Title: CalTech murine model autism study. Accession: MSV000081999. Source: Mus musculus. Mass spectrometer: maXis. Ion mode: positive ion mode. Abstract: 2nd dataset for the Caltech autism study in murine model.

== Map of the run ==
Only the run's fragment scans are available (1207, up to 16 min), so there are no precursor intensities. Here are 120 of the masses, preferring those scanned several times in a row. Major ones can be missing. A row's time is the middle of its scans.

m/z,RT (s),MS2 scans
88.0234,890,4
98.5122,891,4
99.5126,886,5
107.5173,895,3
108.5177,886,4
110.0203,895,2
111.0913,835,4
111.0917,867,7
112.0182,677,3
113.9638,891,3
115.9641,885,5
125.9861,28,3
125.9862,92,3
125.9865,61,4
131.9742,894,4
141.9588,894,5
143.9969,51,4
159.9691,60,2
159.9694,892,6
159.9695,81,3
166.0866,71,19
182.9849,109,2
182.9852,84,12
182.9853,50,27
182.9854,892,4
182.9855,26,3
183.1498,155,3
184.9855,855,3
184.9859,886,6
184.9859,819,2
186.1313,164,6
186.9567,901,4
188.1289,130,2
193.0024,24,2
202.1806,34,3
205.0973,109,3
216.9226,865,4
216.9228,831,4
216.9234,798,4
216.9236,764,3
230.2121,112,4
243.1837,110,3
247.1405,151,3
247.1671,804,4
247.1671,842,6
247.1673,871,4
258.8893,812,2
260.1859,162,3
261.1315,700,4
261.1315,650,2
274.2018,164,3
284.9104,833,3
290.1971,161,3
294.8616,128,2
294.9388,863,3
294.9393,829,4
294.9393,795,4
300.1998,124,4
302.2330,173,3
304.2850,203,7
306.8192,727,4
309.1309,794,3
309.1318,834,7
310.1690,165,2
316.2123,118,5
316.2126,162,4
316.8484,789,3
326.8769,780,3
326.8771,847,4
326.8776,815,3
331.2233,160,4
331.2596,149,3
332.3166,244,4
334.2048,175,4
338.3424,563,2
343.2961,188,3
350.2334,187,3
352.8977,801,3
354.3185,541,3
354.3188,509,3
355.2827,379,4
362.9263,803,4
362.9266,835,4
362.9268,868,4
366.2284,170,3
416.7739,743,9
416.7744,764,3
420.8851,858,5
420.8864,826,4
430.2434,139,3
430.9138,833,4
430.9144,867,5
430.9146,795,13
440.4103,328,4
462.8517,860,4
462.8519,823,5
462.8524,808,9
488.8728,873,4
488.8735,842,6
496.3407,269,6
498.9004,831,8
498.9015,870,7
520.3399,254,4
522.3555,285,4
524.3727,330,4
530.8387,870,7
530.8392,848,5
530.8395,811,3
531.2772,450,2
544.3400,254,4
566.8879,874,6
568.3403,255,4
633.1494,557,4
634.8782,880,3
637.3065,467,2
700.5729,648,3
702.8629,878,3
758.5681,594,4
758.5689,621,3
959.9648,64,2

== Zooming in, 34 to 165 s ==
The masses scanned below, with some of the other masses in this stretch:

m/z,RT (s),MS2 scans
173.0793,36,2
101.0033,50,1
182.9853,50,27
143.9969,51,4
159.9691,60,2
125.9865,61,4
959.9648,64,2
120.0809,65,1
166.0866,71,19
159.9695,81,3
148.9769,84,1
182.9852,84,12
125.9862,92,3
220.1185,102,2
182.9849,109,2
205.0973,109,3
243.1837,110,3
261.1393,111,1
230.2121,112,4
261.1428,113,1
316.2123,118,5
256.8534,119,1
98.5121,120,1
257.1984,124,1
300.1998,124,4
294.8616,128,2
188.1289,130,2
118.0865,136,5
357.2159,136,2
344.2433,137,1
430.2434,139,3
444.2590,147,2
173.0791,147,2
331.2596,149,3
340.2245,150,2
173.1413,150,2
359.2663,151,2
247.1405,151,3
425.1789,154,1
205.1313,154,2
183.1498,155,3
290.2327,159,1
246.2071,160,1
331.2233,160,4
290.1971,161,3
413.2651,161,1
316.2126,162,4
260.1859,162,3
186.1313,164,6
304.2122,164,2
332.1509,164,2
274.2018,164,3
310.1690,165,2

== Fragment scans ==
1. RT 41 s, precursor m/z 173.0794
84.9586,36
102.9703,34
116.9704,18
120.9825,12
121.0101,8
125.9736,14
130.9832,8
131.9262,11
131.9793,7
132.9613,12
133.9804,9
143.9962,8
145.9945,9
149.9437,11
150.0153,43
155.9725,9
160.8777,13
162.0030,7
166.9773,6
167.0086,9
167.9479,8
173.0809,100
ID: Likely inorganic or metal-containing ion. A better scan would help confirm this.

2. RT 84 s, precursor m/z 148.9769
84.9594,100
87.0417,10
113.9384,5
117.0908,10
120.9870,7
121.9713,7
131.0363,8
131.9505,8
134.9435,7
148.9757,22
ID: Likely inorganic or metal-containing ion. A better scan would help confirm this.

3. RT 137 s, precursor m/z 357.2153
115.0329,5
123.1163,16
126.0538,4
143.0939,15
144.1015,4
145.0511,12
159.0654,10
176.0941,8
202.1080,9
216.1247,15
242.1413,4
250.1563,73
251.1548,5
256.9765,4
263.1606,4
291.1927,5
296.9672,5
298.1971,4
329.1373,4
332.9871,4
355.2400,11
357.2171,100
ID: Formula candidates: C21H29N2O3+, score 0.08. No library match.

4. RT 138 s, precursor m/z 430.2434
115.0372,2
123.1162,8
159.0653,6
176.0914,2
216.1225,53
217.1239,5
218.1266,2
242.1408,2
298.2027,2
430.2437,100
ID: [M+H]+ of C21H35NO8, probably COC(=O)CCC(=O)OCCN1C(C)(C)CC(OC(=O)CCC(=O)OC)CC1(C)C.
Fragment ions:
430.2437: C21H36NO8+ (precursor)
216.1225: C10H18NO4+
176.0914: C7H14NO4+
159.0653: C7H11O4+ from *CCOC(=O)CCC(=O)OC
123.1162: C9H15+
Structure candidates for C21H35NO8 [M+H]+, most likely first:
75% COC(=O)CCC(=O)OCCN1C(C)(C)CC(OC(=O)CCC(=O)OC)CC1(C)C
25% other

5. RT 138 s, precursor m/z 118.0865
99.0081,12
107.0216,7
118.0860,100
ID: Best ion formula, uncertain: C5H12NO2+. A better scan would help confirm this.

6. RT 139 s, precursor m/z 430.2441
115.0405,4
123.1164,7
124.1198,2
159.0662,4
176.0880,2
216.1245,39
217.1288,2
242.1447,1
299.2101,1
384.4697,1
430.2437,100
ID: Best ion formula, uncertain: C21H36NO8+. A better scan would help confirm this.

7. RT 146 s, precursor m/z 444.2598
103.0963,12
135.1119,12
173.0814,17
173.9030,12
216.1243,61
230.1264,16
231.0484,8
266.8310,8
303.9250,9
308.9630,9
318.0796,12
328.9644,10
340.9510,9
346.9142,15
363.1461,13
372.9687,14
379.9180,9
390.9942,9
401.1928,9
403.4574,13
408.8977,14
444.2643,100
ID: No formula scored well. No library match.

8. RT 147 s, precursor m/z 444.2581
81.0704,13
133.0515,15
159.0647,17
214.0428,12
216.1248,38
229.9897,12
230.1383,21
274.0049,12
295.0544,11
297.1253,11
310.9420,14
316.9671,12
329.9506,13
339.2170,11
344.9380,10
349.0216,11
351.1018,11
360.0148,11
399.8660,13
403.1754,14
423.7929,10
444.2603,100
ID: No formula scored well. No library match.

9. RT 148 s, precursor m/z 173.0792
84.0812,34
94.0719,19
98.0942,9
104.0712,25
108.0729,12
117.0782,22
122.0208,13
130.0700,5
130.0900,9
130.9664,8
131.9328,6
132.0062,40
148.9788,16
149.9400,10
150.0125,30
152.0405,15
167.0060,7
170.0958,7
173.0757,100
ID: No formula scored well. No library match.

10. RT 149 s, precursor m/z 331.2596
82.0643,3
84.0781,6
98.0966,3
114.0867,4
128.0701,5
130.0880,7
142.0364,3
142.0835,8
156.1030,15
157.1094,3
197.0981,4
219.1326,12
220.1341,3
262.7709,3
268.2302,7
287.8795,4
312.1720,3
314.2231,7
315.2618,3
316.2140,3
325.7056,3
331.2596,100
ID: Best ion formula, uncertain: C17H35N2O4+. A better scan would help confirm this.

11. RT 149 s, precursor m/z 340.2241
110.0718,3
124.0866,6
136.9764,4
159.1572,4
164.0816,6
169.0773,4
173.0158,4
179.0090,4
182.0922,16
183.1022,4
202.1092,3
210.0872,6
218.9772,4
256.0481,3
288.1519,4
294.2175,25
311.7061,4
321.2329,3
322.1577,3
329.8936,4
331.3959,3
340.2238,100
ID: Likely formula C17H29N3O4 ([M+H]+, ion C17H30N3O4+). Likely class: Carboxylic acids and derivatives. A better scan would help confirm this.
Fragment ions:
340.2238: C17H30N3O4+ (precursor)
294.2175: C16H28N3O2+ (loss of CH2O2)
210.0872: C9H12N3O3+
183.1022: C10H15O3+
182.0922: C8H12N3O2+
164.0816: C8H10N3O+
124.0866: C6H10N3+
110.0718: C5H8N3+
Structure candidates for C17H29N3O4 [M+H]+, most likely first:
16% CCCCCCCCOC(=O)CCNC(Cc1cnc[nH]1)C(=O)O (in silico)
84% other

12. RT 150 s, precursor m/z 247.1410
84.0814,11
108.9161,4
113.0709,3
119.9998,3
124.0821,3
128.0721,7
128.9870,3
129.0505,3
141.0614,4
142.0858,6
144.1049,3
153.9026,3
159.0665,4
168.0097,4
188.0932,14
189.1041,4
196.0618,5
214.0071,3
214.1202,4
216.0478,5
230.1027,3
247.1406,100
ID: Composition C9H19N4O4+; not identified further. A better scan would help confirm this.

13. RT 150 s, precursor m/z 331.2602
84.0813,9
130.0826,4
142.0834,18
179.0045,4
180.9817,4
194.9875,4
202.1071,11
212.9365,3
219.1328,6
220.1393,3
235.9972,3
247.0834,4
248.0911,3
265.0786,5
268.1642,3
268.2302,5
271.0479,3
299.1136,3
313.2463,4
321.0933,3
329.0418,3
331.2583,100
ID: Composition C17H35N2O4+; not identified further. A better scan would help confirm this.

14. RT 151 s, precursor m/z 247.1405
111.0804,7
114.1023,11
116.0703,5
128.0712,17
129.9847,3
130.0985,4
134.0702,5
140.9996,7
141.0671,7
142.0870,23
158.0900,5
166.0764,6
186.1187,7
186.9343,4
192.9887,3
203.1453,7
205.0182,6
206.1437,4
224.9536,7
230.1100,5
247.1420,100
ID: No formula scored well. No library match.

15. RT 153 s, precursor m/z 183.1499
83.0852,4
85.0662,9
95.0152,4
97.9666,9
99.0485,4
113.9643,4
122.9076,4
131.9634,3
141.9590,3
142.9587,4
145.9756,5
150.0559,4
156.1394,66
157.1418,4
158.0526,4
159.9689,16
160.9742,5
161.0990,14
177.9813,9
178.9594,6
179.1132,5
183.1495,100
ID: Composition C10H19N2O+; not identified further. A better scan would help confirm this.

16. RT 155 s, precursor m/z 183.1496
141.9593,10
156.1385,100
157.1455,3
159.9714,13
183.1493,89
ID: Likely formula C10H18N2O ([M+H]+, ion C10H19N2O+).
Fragment ions:
183.1493: C10H19N2O+ (precursor)
156.1385: C9H18NO+ (loss of HCN)

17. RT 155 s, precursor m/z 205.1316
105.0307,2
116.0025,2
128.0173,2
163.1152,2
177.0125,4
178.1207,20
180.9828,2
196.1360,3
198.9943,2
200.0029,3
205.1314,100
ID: Elutes with scan 16, and together they fit one molecule, C10H18N2O, as [M+H]+ there and [M+Na]+ here. The ion is then C10H18N2NaO+.
Fragment ions:
205.1314: C10H18N2NaO+ (precursor)
178.1207: C9H17NNaO+ (loss of HCN)
105.0307: C5H6NaO+

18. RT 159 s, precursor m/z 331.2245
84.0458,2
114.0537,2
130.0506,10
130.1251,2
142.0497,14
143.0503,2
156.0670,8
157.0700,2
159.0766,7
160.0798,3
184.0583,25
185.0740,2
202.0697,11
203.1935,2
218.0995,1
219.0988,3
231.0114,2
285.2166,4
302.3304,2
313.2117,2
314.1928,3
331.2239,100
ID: Likely formula C16H30N2O5 ([M+H]+, ion C16H31N2O5+). Likely class: Carboxylic acids and derivatives.
Fragment ions:
331.2239: C16H31N2O5+ (precursor)
313.2117: C16H29N2O4+ (loss of H2O)
285.2166: C15H29N2O3+ (loss of CH2O2)
219.0988: C8H15N2O5+
202.0697: C8H12NO5+
159.0766: C6H11N2O3+
142.0497: C6H8NO3+
130.0506: C5H8NO3+
114.0537: C5H8NO2+
Structure candidates for C16H30N2O5 [M+H]+, most likely first:
10% CCCCC(CC)COC(=O)CCNC(CCC(N)=O)C(=O)O (in silico)
3% CCCCCCCCOC(=O)CCNC(CCC(N)=O)C(=O)O (in silico)
87% other

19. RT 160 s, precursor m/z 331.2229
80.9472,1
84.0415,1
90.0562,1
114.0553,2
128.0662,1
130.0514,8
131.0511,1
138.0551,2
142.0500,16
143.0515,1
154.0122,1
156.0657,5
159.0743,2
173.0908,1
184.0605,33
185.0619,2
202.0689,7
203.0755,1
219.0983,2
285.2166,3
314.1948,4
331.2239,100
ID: Likely formula C16H30N2O5 ([M+H]+, ion C16H31N2O5+).

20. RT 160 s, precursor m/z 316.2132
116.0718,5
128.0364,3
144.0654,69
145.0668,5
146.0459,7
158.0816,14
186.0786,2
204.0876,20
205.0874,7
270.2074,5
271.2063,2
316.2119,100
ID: Likely formula C16H29NO5 ([M+H]+, ion C16H30NO5+). A better scan would help confirm this.
Fragment ions:
316.2119: C16H30NO5+ (precursor)
270.2074: C15H28NO3+ (loss of CH2O2)
204.0876: C8H14NO5+
158.0816: C7H12NO3+
144.0654: C6H10NO3+

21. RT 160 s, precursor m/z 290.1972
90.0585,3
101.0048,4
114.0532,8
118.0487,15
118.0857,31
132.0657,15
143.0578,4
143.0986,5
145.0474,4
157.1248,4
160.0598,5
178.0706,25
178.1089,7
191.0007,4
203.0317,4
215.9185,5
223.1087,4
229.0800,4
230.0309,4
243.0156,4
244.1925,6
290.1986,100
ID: Precursor loses CH2O2 to 244.1925. No formula scored well. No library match.

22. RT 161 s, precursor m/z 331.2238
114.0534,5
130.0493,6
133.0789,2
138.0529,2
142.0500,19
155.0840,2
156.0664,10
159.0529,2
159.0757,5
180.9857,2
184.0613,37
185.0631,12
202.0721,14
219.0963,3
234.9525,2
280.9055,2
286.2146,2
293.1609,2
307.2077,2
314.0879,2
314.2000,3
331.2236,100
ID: Likely formula C16H30N2O5 ([M+H]+, ion C16H31N2O5+). Likely class: Carboxylic acids and derivatives.
Fragment ions:
331.2236: C16H31N2O5+ (precursor)
219.0963: C8H15N2O5+
202.0721: C8H12NO5+
159.0757: C6H11N2O3+
156.0664: C7H10NO3+
155.0840: C12H11+
142.0500: C6H8NO3+
130.0493: C5H8NO3+
114.0534: C5H8NO2+
Structure candidates for C16H30N2O5 [M+H]+, most likely first:
10% CCCCC(CC)COC(=O)CCNC(CCC(N)=O)C(=O)O (in silico)
3% CCCCCCCCOC(=O)CCNC(CCC(N)=O)C(=O)O (in silico)
87% other

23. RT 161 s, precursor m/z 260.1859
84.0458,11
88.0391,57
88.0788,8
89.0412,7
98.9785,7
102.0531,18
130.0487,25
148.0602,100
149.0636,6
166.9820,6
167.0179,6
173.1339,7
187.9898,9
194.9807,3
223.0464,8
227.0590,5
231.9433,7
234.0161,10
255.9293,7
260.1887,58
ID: Formula candidates: C13H26NO4+, score 0.17. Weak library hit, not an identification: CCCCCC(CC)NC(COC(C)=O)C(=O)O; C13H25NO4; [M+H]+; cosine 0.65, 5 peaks.

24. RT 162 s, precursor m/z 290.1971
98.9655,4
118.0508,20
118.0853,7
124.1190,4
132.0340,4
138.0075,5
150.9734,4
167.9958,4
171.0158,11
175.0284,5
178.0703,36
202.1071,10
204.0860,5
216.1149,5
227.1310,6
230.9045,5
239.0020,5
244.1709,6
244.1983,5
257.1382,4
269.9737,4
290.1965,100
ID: Composition C14H28NO5+; not identified further. A better scan would help confirm this.

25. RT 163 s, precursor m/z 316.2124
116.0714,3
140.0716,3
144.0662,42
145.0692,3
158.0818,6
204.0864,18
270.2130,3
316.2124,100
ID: Likely formula C16H29NO5 ([M+H]+, ion C16H30NO5+). Likely class: Carboxylic acids and derivatives.
Fragment ions:
316.2124: C16H30NO5+ (precursor)
204.0864: C8H14NO5+
158.0818: C7H12NO3+
144.0662: C6H10NO3+
140.0716: C7H10NO2+
116.0714: C5H10NO2+

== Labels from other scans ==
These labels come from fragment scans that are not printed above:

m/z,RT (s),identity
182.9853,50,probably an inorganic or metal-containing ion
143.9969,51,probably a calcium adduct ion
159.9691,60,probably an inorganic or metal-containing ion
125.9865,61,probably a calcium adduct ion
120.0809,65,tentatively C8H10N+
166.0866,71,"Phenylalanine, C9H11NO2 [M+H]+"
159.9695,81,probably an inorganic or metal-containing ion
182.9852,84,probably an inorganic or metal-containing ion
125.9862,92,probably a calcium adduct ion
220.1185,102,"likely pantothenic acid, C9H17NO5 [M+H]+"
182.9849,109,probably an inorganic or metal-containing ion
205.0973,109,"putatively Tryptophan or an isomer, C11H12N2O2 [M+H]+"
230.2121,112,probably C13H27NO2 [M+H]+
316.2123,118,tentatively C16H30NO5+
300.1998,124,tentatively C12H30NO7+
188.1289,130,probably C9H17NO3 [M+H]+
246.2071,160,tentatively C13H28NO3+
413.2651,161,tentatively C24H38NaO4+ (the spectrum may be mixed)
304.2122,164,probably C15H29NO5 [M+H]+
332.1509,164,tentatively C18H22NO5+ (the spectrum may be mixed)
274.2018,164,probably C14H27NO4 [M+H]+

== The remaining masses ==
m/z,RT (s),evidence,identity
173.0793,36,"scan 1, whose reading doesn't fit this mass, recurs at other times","not assigned (perhaps background, or a peak's tail)"
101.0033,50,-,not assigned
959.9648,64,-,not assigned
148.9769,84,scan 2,probably an inorganic or metal-containing ion
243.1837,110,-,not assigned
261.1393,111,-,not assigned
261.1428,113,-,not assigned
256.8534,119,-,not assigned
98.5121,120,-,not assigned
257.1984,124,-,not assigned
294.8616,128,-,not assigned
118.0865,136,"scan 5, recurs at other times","tentatively C5H12NO2+ (perhaps background, or a peak's tail)"
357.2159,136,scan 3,not assigned
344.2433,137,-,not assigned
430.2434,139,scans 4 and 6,"likely COC(=O)CCC(=O)OCCN1C(C)(C)CC(OC(=O)CCC(=O)OC)CC1(C)C, C21H35NO8 [M+H]+, usually a lab contaminant"
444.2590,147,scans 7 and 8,not assigned
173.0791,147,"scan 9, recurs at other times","not assigned (perhaps background, or a peak's tail)"
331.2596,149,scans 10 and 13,tentatively C17H35N2O4+
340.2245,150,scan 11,probably C17H29N3O4 [M+H]+
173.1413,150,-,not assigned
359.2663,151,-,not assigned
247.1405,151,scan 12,probably C9H19N4O4+
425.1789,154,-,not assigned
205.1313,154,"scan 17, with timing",probably [M+Na]+ of the molecule that gives 183.1498 (C10H18N2O)
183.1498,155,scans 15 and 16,probably C10H18N2O [M+H]+
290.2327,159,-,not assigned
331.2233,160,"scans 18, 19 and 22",probably C16H30N2O5 [M+H]+
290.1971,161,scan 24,probably C14H28NO5+
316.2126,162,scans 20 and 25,probably C16H29NO5 [M+H]+
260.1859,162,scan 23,not assigned
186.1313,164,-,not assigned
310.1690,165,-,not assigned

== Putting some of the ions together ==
- At 155 s, 2 masses probably come from one molecule, C10H18N2O: 183.1498 [M+H]+ and 205.1313 [M+Na]+.